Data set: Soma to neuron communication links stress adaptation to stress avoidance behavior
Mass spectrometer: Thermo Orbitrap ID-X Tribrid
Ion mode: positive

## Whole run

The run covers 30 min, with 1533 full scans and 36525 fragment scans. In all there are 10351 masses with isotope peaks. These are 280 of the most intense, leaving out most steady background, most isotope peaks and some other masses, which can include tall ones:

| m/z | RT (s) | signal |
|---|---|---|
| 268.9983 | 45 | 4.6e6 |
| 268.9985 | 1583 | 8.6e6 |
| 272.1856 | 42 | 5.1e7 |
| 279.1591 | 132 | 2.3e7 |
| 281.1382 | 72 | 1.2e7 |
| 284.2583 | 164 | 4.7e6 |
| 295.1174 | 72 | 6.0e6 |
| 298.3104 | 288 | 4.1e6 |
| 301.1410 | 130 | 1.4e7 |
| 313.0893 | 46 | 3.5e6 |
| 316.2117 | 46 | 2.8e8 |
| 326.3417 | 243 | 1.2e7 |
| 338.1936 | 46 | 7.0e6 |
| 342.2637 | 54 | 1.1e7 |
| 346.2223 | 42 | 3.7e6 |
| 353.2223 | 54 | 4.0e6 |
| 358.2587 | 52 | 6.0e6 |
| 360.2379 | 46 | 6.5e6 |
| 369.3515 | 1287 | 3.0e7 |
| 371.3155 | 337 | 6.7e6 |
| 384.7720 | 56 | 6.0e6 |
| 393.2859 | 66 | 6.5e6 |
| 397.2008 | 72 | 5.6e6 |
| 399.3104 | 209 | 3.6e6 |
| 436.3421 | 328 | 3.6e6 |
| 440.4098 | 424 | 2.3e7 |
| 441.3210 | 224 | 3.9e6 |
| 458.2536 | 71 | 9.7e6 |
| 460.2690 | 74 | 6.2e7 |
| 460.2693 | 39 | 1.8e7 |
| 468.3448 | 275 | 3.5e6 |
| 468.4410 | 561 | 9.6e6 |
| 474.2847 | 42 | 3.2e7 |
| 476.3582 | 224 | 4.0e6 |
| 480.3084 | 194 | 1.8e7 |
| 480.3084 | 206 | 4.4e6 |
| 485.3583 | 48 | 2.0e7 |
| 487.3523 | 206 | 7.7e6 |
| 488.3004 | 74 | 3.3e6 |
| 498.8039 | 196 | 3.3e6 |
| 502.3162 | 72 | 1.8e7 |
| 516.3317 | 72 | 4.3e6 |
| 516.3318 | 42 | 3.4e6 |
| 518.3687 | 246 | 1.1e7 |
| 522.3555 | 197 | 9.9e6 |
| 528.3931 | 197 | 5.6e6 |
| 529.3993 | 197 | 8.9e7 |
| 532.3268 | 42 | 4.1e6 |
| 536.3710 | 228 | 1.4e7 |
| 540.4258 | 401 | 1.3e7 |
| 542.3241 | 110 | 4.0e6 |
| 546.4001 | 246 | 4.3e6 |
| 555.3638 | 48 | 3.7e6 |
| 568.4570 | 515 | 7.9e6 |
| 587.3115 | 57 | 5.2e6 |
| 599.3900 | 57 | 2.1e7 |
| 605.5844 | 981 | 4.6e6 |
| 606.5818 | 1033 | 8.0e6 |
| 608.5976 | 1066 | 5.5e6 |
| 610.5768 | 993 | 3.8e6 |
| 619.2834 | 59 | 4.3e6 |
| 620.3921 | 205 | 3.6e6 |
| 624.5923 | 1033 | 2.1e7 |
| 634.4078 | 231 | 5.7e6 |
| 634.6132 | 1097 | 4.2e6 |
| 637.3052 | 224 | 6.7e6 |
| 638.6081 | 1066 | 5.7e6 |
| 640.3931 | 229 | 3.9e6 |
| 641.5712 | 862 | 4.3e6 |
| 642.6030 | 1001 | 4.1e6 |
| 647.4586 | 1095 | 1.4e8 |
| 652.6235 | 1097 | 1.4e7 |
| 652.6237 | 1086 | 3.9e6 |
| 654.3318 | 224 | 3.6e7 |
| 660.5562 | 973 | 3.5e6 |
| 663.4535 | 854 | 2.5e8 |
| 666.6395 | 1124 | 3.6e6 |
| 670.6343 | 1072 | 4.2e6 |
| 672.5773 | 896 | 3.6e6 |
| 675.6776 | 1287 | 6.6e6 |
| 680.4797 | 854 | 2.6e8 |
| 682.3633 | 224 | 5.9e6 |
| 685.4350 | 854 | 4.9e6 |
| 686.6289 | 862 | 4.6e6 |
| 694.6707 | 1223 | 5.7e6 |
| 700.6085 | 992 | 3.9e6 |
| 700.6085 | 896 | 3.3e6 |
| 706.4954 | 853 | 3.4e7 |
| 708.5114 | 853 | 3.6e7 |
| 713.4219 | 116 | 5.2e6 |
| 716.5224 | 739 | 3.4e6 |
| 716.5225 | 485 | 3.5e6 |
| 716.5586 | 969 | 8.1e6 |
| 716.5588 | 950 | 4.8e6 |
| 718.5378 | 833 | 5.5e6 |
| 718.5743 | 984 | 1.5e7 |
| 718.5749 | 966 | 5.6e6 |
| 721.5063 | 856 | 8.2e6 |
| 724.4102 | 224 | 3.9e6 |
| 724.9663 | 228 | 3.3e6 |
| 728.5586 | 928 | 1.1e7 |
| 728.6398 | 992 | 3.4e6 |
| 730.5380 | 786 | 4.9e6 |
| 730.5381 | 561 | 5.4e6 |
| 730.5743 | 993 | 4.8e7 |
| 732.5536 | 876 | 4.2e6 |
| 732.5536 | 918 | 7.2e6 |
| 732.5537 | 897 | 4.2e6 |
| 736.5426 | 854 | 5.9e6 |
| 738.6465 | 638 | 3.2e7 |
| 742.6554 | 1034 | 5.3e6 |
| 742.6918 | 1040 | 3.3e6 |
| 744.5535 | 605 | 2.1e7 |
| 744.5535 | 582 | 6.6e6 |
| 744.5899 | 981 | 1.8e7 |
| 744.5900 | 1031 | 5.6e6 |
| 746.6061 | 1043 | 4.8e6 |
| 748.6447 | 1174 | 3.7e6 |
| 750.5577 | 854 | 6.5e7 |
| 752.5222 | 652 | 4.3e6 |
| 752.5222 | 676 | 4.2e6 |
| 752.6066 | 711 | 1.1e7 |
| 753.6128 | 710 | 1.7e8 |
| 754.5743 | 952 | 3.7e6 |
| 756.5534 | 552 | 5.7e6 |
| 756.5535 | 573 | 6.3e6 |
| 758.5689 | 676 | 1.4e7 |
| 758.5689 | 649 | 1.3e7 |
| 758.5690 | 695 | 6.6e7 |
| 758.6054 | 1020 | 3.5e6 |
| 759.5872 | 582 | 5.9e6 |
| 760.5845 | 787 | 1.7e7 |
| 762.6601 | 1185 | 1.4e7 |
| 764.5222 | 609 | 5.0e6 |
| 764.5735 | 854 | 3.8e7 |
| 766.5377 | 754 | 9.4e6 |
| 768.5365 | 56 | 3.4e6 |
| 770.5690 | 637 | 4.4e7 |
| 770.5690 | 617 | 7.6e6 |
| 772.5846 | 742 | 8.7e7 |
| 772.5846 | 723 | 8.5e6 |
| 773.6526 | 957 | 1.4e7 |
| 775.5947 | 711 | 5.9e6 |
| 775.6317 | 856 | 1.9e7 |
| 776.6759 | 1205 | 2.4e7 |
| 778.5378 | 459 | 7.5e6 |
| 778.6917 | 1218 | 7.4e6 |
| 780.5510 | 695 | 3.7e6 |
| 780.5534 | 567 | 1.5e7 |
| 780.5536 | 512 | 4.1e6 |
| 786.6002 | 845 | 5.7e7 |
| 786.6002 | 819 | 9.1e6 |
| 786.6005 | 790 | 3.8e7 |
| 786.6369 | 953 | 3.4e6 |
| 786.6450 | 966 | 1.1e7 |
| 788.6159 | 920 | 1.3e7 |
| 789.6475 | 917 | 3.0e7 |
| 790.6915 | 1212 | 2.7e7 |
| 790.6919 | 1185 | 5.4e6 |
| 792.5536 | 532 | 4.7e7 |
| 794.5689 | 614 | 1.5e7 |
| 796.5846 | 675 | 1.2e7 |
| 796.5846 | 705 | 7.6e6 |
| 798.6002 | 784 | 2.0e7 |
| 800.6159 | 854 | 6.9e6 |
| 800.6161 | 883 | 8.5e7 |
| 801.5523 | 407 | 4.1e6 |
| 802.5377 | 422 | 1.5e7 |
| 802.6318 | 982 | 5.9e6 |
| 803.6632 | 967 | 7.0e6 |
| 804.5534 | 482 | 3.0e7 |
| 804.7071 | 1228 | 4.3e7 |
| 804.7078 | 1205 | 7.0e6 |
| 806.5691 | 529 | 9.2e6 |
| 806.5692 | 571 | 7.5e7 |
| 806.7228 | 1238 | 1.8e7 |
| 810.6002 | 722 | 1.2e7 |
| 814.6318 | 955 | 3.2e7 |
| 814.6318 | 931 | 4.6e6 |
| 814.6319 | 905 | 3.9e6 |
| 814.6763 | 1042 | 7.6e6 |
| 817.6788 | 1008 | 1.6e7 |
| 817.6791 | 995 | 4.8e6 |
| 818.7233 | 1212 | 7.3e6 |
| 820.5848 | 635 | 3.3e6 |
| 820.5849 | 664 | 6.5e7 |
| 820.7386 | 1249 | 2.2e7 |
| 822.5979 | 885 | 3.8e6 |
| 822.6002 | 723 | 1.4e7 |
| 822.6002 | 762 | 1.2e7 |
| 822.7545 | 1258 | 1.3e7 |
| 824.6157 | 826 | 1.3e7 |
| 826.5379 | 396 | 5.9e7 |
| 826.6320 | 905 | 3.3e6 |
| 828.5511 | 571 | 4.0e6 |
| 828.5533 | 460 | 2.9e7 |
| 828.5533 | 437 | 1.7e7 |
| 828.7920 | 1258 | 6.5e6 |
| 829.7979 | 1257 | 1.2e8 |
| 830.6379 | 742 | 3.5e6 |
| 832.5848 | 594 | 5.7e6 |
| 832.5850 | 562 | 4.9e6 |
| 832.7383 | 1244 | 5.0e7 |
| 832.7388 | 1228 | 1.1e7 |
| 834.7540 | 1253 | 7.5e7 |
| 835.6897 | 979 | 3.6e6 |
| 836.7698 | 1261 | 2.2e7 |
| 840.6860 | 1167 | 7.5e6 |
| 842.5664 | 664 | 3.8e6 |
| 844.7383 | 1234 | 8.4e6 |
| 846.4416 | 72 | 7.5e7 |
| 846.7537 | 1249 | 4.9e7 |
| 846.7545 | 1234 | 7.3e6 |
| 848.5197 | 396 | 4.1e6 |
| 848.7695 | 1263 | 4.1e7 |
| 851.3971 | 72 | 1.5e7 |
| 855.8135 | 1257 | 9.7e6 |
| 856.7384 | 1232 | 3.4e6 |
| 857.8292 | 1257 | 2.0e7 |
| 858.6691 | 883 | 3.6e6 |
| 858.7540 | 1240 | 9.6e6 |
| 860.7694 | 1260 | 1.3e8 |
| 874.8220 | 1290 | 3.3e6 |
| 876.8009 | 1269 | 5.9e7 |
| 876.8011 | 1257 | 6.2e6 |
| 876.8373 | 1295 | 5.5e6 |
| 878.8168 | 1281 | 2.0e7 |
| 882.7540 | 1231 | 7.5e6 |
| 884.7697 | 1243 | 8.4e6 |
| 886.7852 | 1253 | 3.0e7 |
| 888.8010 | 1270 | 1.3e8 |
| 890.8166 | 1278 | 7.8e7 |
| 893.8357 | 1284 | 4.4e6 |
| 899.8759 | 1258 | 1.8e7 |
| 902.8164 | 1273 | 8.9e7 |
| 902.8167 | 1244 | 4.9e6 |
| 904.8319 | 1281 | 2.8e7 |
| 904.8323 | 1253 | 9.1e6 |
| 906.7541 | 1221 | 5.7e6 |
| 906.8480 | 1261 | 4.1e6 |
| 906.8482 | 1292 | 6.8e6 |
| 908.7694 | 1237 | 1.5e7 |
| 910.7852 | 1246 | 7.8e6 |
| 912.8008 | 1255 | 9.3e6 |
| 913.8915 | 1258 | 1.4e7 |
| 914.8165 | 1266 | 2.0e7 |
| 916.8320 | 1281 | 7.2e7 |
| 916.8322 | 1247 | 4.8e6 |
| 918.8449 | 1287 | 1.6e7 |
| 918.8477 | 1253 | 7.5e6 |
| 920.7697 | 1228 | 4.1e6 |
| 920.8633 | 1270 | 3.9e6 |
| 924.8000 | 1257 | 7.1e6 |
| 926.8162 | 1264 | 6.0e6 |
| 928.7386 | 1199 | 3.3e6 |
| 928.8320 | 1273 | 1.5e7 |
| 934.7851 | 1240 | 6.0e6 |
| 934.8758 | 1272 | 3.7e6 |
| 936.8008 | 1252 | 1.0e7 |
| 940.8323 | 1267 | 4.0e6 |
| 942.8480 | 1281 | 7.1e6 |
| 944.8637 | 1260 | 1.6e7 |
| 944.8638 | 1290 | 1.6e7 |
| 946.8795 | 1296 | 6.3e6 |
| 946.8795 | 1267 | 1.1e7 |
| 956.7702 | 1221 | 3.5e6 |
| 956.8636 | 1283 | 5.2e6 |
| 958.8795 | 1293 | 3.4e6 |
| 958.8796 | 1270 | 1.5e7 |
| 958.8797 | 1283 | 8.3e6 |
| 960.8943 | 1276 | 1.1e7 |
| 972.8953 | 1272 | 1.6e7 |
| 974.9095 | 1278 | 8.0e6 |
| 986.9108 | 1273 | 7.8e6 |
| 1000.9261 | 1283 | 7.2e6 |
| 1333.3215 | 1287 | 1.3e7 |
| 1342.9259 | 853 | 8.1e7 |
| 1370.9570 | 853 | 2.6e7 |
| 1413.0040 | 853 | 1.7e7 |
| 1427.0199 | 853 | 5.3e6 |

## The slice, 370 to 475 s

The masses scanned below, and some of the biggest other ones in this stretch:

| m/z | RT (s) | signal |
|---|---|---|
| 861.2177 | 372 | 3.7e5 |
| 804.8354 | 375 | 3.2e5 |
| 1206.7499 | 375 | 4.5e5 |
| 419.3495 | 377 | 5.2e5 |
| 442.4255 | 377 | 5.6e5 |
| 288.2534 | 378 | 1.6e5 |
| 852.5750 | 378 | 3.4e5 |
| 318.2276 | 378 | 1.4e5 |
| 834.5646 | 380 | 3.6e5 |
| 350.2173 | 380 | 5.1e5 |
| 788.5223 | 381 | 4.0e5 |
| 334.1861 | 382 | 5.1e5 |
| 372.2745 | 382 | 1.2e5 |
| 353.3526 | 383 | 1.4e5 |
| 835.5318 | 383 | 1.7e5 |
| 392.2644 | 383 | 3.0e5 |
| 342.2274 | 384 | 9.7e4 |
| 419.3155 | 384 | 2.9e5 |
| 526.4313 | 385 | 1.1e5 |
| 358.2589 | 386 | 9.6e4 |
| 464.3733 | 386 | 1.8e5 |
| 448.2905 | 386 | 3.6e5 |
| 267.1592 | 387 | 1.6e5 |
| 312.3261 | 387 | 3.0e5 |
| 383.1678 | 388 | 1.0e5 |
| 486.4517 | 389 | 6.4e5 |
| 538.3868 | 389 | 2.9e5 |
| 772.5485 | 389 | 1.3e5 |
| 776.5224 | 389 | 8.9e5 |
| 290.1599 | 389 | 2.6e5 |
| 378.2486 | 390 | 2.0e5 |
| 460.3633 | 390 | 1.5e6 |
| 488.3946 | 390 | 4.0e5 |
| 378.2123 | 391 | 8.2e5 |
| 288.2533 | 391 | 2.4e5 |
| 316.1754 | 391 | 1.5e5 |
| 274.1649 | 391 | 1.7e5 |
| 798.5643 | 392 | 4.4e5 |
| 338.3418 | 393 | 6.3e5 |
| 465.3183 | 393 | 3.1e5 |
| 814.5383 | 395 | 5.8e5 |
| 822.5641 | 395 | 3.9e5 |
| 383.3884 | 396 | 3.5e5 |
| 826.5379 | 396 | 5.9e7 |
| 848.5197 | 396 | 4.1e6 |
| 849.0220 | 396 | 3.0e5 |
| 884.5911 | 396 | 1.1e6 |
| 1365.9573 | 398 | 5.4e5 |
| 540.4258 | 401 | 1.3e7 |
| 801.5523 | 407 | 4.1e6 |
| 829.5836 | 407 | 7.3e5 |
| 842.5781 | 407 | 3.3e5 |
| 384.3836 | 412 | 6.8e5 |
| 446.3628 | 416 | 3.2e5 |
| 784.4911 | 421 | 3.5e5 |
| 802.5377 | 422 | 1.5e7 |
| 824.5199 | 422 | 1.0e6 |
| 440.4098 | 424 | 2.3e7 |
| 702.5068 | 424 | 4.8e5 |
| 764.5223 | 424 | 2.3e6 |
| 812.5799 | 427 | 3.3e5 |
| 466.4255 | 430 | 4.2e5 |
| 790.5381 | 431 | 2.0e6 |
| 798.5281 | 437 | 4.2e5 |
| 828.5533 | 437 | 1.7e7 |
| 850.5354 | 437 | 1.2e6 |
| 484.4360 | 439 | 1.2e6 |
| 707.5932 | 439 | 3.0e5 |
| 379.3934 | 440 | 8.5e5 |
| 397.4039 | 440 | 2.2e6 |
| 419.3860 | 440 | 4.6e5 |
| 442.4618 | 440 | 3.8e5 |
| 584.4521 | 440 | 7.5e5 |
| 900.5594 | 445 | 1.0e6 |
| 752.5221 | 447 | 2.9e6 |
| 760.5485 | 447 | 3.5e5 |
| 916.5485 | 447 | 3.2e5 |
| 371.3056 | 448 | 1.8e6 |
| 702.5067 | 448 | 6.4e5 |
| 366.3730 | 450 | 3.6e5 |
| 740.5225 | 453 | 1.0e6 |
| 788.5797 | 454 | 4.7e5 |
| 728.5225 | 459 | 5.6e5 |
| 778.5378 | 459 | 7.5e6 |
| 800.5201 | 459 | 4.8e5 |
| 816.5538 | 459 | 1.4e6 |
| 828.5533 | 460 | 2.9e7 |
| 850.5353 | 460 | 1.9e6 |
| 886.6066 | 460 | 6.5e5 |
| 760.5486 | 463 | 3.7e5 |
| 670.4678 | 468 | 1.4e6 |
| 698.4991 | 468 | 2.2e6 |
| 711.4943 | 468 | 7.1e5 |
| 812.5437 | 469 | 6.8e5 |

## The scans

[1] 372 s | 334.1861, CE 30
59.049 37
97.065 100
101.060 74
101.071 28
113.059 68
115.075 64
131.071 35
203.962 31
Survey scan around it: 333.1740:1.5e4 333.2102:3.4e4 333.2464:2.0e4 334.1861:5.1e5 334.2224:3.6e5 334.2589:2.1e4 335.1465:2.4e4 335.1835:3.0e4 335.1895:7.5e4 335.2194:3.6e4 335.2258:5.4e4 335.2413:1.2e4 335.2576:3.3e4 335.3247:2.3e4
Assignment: Ion formula C15H28NO7+; adduct and structure open.
Assigned peaks:
  59.049 C3H7O+
  97.065 C6H9O+
  101.060 C5H9O2+
  113.059 C6H9O2+
  115.075 C6H11O2+
  131.071 C6H11O3+

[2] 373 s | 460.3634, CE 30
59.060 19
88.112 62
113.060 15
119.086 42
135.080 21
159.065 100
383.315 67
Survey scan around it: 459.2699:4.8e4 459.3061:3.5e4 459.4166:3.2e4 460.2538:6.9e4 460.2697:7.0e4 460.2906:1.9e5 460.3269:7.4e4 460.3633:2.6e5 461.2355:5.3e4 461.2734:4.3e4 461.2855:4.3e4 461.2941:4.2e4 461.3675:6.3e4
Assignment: Ion formula C25H50NO6+; adduct and structure open.
Assigned peaks:
  113.060 C6H9O2+
  119.086 C9H11+
  135.080 C9H11O+
  159.065 C7H11O4+
  383.315 C23H43O4+ (C2H7NO2 lost)

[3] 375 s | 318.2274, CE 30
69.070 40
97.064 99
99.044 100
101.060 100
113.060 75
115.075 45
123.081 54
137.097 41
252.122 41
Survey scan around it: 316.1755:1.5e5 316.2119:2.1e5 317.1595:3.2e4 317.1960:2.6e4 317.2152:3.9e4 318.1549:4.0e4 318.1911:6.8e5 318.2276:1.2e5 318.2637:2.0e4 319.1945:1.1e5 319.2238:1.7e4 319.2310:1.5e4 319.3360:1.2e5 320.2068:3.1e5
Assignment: Best ion formula, uncertain: C16H32NO5+. The spectrum may be mixed.
Assigned peaks:
  69.070 C5H9+
  97.064 C6H9O+
  99.044 C5H7O2+
  101.060 C5H9O2+
  113.060 C6H9O2+
  115.075 C6H11O2+
  123.081 C8H11O+
  137.097 C9H13O+

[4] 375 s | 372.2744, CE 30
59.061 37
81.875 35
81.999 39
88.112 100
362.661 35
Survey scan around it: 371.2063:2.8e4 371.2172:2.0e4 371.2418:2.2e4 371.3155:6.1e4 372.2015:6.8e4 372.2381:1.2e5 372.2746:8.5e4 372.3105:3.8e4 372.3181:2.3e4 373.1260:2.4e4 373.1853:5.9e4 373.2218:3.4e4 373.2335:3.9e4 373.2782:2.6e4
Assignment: Best ion formula, uncertain: C20H38NO5+. A better scan would help confirm this. Much of the strong signal is not assigned to this ion. The spectrum may be mixed.

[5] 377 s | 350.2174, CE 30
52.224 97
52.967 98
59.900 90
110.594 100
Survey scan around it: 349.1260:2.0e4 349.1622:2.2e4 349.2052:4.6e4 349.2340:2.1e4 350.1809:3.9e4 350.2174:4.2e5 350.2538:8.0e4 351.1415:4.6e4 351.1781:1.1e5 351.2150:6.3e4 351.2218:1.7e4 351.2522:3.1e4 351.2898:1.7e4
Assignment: Best ion formula, uncertain: C16H32NO7+. Another ion of the same compound would help confirm this. Much of the strong signal is not assigned to this ion.

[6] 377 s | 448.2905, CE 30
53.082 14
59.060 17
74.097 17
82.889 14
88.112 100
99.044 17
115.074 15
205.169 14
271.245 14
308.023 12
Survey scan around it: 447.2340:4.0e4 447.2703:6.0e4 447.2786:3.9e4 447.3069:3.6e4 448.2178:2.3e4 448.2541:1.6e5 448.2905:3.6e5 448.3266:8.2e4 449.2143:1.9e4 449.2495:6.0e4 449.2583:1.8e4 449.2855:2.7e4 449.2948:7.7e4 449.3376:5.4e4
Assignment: Fragments with one fitting formula: 99.044 C5H7O2+, 88.112 C5H14N+, 74.097 C4H12N+, 59.060 C2H7N2+.

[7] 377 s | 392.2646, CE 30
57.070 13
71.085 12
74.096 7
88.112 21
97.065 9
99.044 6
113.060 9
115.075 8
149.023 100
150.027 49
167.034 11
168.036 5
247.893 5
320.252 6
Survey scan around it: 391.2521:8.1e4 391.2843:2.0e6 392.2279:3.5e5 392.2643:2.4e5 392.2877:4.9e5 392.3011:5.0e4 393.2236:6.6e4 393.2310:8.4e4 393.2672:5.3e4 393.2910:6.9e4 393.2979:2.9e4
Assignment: Best ion formula, uncertain: C19H38NO7+. Another ion of the same compound would help confirm this. The spectrum may be mixed.
Assigned peaks:
  57.070 C4H9+
  71.085 C5H11+
  74.096 C4H12N+
  88.112 C5H14N+
  97.065 C6H9O+
  99.044 C5H7O2+
  113.060 C6H9O2+
  115.075 C6H11O2+
  149.023 C8H5O3+
  167.034 C8H7O4+

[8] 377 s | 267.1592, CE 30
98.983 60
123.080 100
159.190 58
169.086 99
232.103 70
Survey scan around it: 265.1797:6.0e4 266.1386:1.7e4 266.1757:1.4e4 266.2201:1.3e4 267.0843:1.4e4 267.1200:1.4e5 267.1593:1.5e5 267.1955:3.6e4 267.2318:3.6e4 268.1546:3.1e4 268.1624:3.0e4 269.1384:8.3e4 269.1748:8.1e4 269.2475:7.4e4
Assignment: Best ion formula, uncertain: C15H23O4+. The spectrum may be mixed.
Assigned peaks:
  123.080 C8H11O+
  169.086 C9H13O3+ (C6H10O lost)

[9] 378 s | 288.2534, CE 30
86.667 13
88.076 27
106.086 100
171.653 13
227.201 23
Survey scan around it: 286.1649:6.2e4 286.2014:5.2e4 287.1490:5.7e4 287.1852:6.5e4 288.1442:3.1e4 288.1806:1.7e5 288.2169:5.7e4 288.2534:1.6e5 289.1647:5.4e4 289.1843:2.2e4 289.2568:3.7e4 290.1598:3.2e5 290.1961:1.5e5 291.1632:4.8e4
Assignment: [M+H]+ of C16H33NO3: Lauryl diethanolamide, CCCCCCCCCCCC(=O)N(CCO)CCO, or an isomer much like it. Class: Fatty Acyls. The spectrum may be mixed.
Candidates for C16H33NO3 [M+H]+, with the chance of each:
  Lauryl diethanolamide, CCCCCCCCCCCC(=O)N(CCO)CCO 0.16
  other 0.84
Assigned peaks:
  88.076 C4H10NO+
  106.086 C4H12NO2+
  227.201 C14H27O2+ (C2H7NO lost)

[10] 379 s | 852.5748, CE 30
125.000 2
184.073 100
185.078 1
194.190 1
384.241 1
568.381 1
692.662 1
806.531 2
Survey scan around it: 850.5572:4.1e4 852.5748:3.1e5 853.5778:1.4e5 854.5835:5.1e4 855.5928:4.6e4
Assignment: Ion formula C47H83NO10P+; adduct and structure open.
Assigned peaks:
  184.073 C5H15NO4P+

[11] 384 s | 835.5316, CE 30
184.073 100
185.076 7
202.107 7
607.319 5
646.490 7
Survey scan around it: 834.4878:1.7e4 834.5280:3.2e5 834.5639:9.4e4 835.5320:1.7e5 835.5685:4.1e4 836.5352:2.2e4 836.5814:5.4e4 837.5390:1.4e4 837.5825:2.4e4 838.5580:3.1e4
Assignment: Best ion formula, uncertain: C46H77NO10P+. What was isolated is the M+1 isotope of that ion.

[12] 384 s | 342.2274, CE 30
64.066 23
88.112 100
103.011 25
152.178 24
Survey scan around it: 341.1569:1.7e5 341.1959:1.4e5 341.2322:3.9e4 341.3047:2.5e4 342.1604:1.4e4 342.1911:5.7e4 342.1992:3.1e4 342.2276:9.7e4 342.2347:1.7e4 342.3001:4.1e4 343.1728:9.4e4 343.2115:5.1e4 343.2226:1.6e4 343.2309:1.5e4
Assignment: Best ion formula, uncertain: C18H32NO5+. The spectrum may be mixed.
Assigned peaks:
  88.112 C5H14N+

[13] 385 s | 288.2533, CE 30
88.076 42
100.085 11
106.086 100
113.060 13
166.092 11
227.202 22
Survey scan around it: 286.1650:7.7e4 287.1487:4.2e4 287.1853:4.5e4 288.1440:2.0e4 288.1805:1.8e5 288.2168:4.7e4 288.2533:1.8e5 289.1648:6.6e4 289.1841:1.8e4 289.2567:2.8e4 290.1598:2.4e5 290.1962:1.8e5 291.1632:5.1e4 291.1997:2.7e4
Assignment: [M+H]+ of C16H33NO3: Lauryl diethanolamide, CCCCCCCCCCCC(=O)N(CCO)CCO, or an isomer much like it.
Candidates for C16H33NO3 [M+H]+, with the chance of each:
  Lauryl diethanolamide, CCCCCCCCCCCC(=O)N(CCO)CCO 0.16
  other 0.84
Assigned peaks:
  88.076 C4H10NO+
  106.086 C4H12NO2+
  113.060 C6H9O2+

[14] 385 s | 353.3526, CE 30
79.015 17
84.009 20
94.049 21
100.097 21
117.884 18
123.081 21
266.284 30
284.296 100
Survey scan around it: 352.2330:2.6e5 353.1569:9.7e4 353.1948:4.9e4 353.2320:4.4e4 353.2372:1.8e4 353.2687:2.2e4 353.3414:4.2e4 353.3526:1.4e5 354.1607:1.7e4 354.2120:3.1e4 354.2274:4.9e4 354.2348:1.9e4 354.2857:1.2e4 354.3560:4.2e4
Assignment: Best ion formula, uncertain: C22H45N2O+. The spectrum may be mixed.

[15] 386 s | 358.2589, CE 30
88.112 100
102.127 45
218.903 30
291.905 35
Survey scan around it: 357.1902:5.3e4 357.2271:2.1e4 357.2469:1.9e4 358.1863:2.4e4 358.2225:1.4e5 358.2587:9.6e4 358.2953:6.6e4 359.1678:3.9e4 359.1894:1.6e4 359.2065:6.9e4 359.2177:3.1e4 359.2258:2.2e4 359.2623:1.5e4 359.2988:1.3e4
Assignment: Best ion formula, uncertain: C19H36NO5+. Another ion of the same compound would help confirm this. The spectrum may be mixed.
Assigned peaks:
  88.112 C5H14N+
  102.127 C6H16N+

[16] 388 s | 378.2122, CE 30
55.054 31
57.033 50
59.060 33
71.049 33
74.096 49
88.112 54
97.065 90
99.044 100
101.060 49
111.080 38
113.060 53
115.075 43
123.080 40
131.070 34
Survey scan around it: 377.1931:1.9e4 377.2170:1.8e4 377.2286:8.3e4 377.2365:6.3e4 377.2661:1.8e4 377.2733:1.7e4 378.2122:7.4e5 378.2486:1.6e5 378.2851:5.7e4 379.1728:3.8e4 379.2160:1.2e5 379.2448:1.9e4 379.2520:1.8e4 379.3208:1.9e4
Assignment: Ion formula C17H32NO8+; adduct and structure open.
Assigned peaks:
  55.054 C4H7+
  57.033 C3H5O+
  71.049 C4H7O+
  97.065 C6H9O+
  99.044 C5H7O2+
  101.060 C5H9O2+
  111.080 C7H11O+
  113.060 C6H9O2+
  115.075 C6H11O2+
  123.080 C8H11O+
  131.070 C6H11O3+

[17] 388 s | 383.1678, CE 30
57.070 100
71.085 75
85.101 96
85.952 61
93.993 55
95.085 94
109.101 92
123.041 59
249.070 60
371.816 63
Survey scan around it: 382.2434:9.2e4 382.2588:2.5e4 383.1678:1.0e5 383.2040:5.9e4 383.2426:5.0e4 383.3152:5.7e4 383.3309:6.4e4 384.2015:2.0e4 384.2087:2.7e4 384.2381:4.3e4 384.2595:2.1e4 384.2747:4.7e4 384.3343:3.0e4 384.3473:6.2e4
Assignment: Ion formula C17H28NaO8+; adduct and structure open. Another ion of the same compound would help confirm this.
Assigned peaks:
  57.070 C4H9+
  71.085 C5H11+
  85.101 C6H13+
  95.085 C7H11+
  109.101 C8H13+
  123.041 C5H8NaO2+

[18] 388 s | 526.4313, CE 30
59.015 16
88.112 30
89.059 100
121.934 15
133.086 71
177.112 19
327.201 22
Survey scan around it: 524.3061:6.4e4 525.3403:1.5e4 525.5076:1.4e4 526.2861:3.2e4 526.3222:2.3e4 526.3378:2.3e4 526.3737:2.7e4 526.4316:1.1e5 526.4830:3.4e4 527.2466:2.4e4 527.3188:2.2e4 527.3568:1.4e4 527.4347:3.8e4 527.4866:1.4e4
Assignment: Ion formula C27H60NO8+; adduct and structure open.
Assigned peaks:
  327.201 C14H31O8+

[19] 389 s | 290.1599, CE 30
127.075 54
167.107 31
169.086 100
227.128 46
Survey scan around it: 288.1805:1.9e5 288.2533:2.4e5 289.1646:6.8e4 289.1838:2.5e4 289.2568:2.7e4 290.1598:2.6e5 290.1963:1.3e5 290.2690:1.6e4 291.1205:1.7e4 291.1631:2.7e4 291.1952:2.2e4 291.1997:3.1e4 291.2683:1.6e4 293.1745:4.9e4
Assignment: Ion formula C13H24NO6+; adduct and structure open.
Assigned peaks:
  127.075 C7H11O2+
  167.107 C10H15O2+
  169.086 C9H13O3+
  227.128 C12H19O4+ (CH5NO2 lost)

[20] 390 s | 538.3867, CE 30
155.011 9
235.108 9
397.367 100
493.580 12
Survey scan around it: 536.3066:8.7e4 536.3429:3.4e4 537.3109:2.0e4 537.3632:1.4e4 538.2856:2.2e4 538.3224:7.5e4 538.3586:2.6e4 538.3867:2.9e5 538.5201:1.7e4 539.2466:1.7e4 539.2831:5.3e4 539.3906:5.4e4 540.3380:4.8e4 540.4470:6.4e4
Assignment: Ion formula C27H57NO7P+; adduct and structure open.
Assigned peaks:
  235.108 C10H20O4P+
  397.367 C25H49O3+

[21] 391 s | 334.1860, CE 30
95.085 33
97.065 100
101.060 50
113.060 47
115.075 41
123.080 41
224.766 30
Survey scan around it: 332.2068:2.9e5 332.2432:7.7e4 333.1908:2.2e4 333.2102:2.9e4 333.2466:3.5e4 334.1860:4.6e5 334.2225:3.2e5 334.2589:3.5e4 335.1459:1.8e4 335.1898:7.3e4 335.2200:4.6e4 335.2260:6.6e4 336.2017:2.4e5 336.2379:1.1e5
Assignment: Ion formula C15H28NO7+; adduct and structure open.
Assigned peaks:
  95.085 C7H11+
  97.065 C6H9O+
  101.060 C5H9O2+
  113.060 C6H9O2+
  115.075 C6H11O2+
  123.080 C8H11O+

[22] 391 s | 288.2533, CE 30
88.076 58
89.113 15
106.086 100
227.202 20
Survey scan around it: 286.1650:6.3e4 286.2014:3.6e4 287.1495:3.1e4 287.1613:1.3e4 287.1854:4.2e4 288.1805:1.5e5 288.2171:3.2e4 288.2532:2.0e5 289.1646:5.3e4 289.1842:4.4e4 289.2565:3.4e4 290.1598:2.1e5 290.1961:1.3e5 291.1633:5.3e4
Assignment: [M+H]+ of C16H33NO3: Lauryl diethanolamide, CCCCCCCCCCCC(=O)N(CCO)CCO, or an isomer much like it. Class: Fatty Acyls.
Candidates for C16H33NO3 [M+H]+, with the chance of each:
  Lauryl diethanolamide, CCCCCCCCCCCC(=O)N(CCO)CCO 0.16
  other 0.84
Assigned peaks:
  88.076 C4H10NO+
  106.086 C4H12NO2+

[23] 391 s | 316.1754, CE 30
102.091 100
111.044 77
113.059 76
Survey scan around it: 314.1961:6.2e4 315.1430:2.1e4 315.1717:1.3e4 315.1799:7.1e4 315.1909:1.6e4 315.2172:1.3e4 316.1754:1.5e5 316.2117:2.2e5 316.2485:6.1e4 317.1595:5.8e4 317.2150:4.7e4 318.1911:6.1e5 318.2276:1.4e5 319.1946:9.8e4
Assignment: Ion formula C15H26NO6+; adduct and structure open.
Assigned peaks:
  102.091 C5H12NO+
  111.044 C6H7O2+
  113.059 C6H9O2+

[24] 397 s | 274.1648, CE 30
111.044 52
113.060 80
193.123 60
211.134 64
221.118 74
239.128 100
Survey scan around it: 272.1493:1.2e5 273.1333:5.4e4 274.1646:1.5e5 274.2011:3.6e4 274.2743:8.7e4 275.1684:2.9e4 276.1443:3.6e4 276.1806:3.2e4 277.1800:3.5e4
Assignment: Ion C13H24NO5+, likely [M+NH4]+ of C13H20O5; structure open.
Assigned peaks:
  111.044 C6H7O2+
  113.060 C6H9O2+
  221.118 C13H17O3+ (2 H2O + NH3 lost)
  239.128 C13H19O4+ (H2O + NH3 lost)

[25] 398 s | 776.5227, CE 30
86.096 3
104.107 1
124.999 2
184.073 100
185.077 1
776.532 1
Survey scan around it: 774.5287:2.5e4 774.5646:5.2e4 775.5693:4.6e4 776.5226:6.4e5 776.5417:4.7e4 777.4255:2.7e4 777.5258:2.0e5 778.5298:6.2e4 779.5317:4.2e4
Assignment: Fragments are those of a phosphatidylcholine. Mass fits PC 36:7, C44H74NO8P, as [M+H]+.
Assigned peaks:
  184.073 C5H15NO4P+

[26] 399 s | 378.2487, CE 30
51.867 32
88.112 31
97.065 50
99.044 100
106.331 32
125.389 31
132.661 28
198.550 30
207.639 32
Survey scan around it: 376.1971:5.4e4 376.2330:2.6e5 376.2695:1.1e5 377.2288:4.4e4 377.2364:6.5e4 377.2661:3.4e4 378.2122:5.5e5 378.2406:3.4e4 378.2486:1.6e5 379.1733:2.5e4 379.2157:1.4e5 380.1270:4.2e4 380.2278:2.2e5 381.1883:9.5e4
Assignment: Ion formula C18H36NO7+; adduct and structure open. A better scan would help confirm this. Much of the strong signal is not assigned to this ion. The spectrum may be mixed.

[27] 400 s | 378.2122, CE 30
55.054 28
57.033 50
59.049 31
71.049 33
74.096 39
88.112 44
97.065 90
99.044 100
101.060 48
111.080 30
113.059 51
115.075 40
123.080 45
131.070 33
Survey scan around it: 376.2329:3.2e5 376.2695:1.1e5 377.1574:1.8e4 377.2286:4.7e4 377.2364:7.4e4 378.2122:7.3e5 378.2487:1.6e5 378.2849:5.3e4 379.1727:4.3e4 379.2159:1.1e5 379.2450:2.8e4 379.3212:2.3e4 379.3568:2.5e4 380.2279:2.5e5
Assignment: Ion formula C17H32NO8+; adduct and structure open.
Assigned peaks:
  55.054 C4H7+
  57.033 C3H5O+
  59.049 C3H7O+
  71.049 C4H7O+
  97.065 C6H9O+
  99.044 C5H7O2+
  101.060 C5H9O2+
  111.080 C7H11O+
  113.059 C6H9O2+
  115.075 C6H11O2+
  123.080 C8H11O+
  131.070 C6H11O3+

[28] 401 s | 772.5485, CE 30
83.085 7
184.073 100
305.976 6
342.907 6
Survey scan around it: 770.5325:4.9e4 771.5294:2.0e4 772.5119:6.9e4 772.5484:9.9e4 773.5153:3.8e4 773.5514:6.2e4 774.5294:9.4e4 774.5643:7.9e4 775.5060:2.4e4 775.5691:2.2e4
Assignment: Probably PC 34:3;O, C42H78NO9P, as [M+H]+.
Assigned peaks:
  83.085 C6H11+
  184.073 C5H15NO4P+

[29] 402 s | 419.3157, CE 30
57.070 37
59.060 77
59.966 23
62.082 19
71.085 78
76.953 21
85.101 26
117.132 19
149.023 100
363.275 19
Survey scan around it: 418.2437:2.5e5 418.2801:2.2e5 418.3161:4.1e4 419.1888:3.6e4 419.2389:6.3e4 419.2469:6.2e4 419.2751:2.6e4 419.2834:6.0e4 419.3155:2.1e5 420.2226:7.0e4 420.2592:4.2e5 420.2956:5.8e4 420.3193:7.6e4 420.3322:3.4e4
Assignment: [M+H]+ of C26H42O4; best candidate, uncertain: Maxacalcitol, C=C1C(=CC=C2CCCC3(C)C2CCC3C(C)OCCC(C)(C)O)CC(O)CC1O. A better scan would help confirm this. The spectrum may be mixed.
Candidates for C26H42O4 [M+H]+, with the chance of each:
  Maxacalcitol, C=C1C(=CC=C2CCCC3(C)C2CCC3C(C)OCCC(C)(C)O)CC(O)CC1O 0.52
  Octyl decyl phthalate, CCCCCCCCCCOC(=O)c1ccccc1C(=O)OCCCCCCCC 0.04
  Diisononyl phthalate, CC(C)CCCCCCOC(=O)c1ccccc1C(=O)OCCCCCCC(C)C 0.03
  other 0.41
Assigned peaks:
  57.070 C4H9+
  71.085 C5H11+
  85.101 C6H13+
  149.023 C8H5O3+

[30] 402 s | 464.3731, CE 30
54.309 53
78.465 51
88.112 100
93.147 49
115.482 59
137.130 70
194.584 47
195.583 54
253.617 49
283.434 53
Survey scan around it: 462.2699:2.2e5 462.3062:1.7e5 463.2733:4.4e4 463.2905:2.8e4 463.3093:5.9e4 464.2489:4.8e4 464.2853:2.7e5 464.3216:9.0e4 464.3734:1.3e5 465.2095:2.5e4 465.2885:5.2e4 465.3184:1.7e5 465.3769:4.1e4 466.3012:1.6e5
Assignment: Ion formula C28H50NO4+; adduct and structure open. A better scan would help confirm this. Much of the strong signal is not assigned to this ion. The spectrum may be mixed.

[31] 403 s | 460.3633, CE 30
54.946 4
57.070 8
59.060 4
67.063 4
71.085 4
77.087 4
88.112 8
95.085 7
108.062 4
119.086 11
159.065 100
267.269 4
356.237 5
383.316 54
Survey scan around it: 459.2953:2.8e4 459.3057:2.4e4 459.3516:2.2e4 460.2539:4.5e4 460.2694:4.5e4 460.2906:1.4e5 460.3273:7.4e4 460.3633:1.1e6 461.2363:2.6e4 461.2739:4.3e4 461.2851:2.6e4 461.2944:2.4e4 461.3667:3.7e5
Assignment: Best ion formula, uncertain: C25H50NO6+.
Assigned peaks:
  57.070 C4H9+
  95.085 C7H11+
  119.086 C9H11+
  159.065 C7H11O4+
  383.316 C23H43O4+ (C2H7NO2 lost)

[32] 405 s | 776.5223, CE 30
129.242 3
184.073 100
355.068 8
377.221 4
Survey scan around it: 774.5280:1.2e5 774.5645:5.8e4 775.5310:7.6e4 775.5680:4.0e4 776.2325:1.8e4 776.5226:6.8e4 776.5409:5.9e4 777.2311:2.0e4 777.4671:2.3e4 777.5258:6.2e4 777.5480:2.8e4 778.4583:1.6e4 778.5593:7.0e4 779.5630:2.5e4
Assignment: Best ion formula, uncertain: C44H75NO8P+. Class: Glycerophospholipids. The spectrum may be mixed.
Assigned peaks:
  184.073 C5H15NO4P+

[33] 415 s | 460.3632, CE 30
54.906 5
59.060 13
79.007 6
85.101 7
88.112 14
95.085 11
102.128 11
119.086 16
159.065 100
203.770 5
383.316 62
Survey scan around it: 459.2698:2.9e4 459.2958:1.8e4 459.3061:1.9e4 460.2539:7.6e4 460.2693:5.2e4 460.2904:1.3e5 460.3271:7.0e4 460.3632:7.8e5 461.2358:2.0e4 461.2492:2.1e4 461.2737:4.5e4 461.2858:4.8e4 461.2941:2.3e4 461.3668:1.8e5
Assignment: Ion formula C25H50NO6+; adduct and structure open.
Assigned peaks:
  85.101 C6H13+
  95.085 C7H11+
  119.086 C9H11+
  159.065 C7H11O4+
  383.316 C23H43O4+ (C2H7NO2 lost)

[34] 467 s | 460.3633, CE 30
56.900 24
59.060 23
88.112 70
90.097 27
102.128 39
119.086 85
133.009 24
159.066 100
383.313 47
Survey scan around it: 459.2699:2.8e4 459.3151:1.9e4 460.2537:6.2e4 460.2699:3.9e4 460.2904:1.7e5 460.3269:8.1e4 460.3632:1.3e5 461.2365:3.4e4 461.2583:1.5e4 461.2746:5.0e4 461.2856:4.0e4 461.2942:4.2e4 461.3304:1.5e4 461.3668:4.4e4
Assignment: Ion formula C25H50NO6+; adduct and structure open.
Assigned peaks:
  119.086 C9H11+
  159.066 C7H11O4+

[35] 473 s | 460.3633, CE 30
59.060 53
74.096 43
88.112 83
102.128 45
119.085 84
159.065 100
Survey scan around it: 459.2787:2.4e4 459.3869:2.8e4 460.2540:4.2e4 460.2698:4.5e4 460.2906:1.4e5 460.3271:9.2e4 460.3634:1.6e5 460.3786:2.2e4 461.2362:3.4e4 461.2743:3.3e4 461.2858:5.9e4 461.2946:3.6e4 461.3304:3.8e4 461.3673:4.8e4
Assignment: Best ion formula, uncertain: C25H50NO6+. The spectrum may be mixed.
Assigned peaks:
  119.085 C9H11+
  159.065 C7H11O4+

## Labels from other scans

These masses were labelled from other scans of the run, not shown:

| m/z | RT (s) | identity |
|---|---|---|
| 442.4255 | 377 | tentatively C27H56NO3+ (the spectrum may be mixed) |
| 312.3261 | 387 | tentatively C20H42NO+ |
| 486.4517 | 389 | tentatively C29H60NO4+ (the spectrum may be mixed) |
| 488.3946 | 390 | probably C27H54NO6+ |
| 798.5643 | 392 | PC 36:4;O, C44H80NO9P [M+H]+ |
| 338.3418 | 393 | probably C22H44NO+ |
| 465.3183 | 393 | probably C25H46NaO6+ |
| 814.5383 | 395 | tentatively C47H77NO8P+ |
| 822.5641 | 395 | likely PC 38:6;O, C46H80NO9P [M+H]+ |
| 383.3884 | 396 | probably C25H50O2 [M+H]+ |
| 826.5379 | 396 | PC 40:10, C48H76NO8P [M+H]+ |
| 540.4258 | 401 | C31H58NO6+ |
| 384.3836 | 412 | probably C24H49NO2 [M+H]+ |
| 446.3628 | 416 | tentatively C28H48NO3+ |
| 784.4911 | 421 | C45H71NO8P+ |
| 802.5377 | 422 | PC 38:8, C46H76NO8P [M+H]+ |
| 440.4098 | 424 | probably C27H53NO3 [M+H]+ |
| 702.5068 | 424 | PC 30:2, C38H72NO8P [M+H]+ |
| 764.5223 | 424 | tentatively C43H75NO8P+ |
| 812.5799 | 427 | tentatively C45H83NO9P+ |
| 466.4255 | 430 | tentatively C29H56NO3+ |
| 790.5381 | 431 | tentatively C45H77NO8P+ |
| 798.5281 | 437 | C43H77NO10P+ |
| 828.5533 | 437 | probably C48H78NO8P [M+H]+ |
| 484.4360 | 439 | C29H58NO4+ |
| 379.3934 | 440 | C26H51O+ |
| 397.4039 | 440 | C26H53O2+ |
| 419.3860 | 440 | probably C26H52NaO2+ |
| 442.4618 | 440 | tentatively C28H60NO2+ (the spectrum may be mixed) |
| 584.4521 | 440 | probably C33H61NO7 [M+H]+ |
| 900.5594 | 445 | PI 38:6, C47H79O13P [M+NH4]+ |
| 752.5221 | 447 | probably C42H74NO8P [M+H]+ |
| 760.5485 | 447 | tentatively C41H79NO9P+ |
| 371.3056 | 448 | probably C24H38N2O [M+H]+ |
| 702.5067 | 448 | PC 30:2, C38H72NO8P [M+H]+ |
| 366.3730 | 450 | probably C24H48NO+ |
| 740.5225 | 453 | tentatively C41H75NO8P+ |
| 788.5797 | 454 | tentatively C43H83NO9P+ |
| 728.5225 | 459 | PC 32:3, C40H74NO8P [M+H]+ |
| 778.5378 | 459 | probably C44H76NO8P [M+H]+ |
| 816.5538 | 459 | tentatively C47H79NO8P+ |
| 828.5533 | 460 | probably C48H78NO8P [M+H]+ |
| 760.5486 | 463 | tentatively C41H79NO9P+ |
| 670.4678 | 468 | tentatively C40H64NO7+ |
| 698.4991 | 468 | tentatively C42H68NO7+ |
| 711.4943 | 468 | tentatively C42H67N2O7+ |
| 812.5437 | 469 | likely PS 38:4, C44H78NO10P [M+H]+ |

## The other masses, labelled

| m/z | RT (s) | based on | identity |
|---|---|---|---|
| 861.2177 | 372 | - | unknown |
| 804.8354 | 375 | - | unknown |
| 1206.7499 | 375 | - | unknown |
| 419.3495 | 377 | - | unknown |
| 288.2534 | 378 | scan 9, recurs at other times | Lauryl diethanolamide or an isomer, C16H33NO3 [M+H]+ (the spectrum may be mixed), usually a lab contaminant (perhaps background, or a peak's tail) |
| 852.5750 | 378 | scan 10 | C47H83NO10P+ |
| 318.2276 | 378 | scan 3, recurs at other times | tentatively C16H32NO5+ (the spectrum may be mixed) (perhaps background, or a peak's tail) |
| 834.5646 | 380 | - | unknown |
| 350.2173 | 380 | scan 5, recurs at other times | tentatively C16H32NO7+ (the spectrum may be mixed) (perhaps background, or a peak's tail) |
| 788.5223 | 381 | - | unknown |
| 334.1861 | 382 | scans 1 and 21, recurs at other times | C15H28NO7+ (perhaps background, or a peak's tail) |
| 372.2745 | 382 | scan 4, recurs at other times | tentatively C20H38NO5+ (the spectrum may be mixed) (perhaps background, or a peak's tail) |
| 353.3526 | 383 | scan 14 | tentatively C22H45N2O+ (the spectrum may be mixed) |
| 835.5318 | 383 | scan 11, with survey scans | probably an isotope peak of 834.5280 |
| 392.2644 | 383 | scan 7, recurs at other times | tentatively C19H38NO7+ (the spectrum may be mixed) (perhaps background, or a peak's tail) |
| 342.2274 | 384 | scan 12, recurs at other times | tentatively C18H32NO5+ (the spectrum may be mixed) (perhaps background, or a peak's tail) |
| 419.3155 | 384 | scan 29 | tentatively Maxacalcitol, C26H42O4 [M+H]+ (the spectrum may be mixed) |
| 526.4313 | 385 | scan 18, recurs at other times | C27H60NO8+ (perhaps background, or a peak's tail) |
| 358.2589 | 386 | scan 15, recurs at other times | tentatively C19H36NO5+ (the spectrum may be mixed) (perhaps background, or a peak's tail) |
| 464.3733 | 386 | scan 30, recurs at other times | probably C28H50NO4+ (the spectrum may be mixed) (perhaps background, or a peak's tail) |
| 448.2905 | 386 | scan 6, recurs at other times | unknown (perhaps background, or a peak's tail) |
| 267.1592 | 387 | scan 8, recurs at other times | tentatively C15H23O4+ (the spectrum may be mixed) (perhaps background, or a peak's tail) |
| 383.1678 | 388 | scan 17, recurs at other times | probably C17H28NaO8+ (perhaps background, or a peak's tail) |
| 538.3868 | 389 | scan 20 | C27H57NO7P+ |
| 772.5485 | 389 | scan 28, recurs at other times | likely PC 34:3;O, C42H78NO9P [M+H]+ (perhaps background, or a peak's tail) |
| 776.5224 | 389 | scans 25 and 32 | PC 36:7, C44H74NO8P [M+H]+ |
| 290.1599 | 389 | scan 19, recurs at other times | C13H24NO6+ (perhaps background, or a peak's tail) |
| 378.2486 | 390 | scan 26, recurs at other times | probably C18H36NO7+ (the spectrum may be mixed) (perhaps background, or a peak's tail) |
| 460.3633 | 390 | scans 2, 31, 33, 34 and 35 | C25H50NO6+ |
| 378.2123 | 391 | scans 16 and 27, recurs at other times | C17H32NO8+ (perhaps background, or a peak's tail) |
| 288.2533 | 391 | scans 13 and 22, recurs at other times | Lauryl diethanolamide or an isomer, C16H33NO3 [M+H]+, usually a lab contaminant (perhaps background, or a peak's tail) |
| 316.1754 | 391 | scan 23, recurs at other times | C15H26NO6+ (perhaps background, or a peak's tail) |
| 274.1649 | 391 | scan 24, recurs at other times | probably C13H20O5 [M+NH4]+ (perhaps background, or a peak's tail) |
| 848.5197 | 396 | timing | probably [M+Na]+ of the molecule that gives 826.5379 (PC 40:10) |
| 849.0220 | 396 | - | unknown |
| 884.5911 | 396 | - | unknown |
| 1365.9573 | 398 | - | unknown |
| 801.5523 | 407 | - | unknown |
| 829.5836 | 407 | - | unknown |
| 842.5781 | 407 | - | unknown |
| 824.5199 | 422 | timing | probably [M+Na]+ of the molecule that gives 802.5377 (PC 38:8) |
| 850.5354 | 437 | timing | probably [M+Na]+ of the molecule that gives 828.5533 (C48H78NO8P) |
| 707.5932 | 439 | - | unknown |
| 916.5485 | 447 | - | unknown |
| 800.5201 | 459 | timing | probably [M+Na]+ of the molecule that gives 778.5378 (C44H76NO8P) |
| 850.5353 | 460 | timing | probably [M+Na]+ of the molecule that gives 828.5533 (C48H78NO8P) |
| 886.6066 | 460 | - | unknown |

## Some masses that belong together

- At 396 s, 2 masses probably come from one molecule, PC 40:10 (C48H76NO8P): 826.5379 [M+H]+ and 848.5197 [M+Na]+.
- At 422 s, 2 masses probably come from one molecule, PC 38:8 (C46H76NO8P): 802.5377 [M+H]+ and 824.5199 [M+Na]+.
- At 437 s, 2 masses probably come from one molecule, C48H78NO8P: 828.5533 [M+H]+ and 850.5354 [M+Na]+.
- At 459 s, 2 masses probably come from one molecule, C44H76NO8P: 778.5378 [M+H]+ and 800.5201 [M+Na]+.
- At 460 s, 2 masses probably come from one molecule, C48H78NO8P: 828.5533 [M+H]+ and 850.5353 [M+Na]+.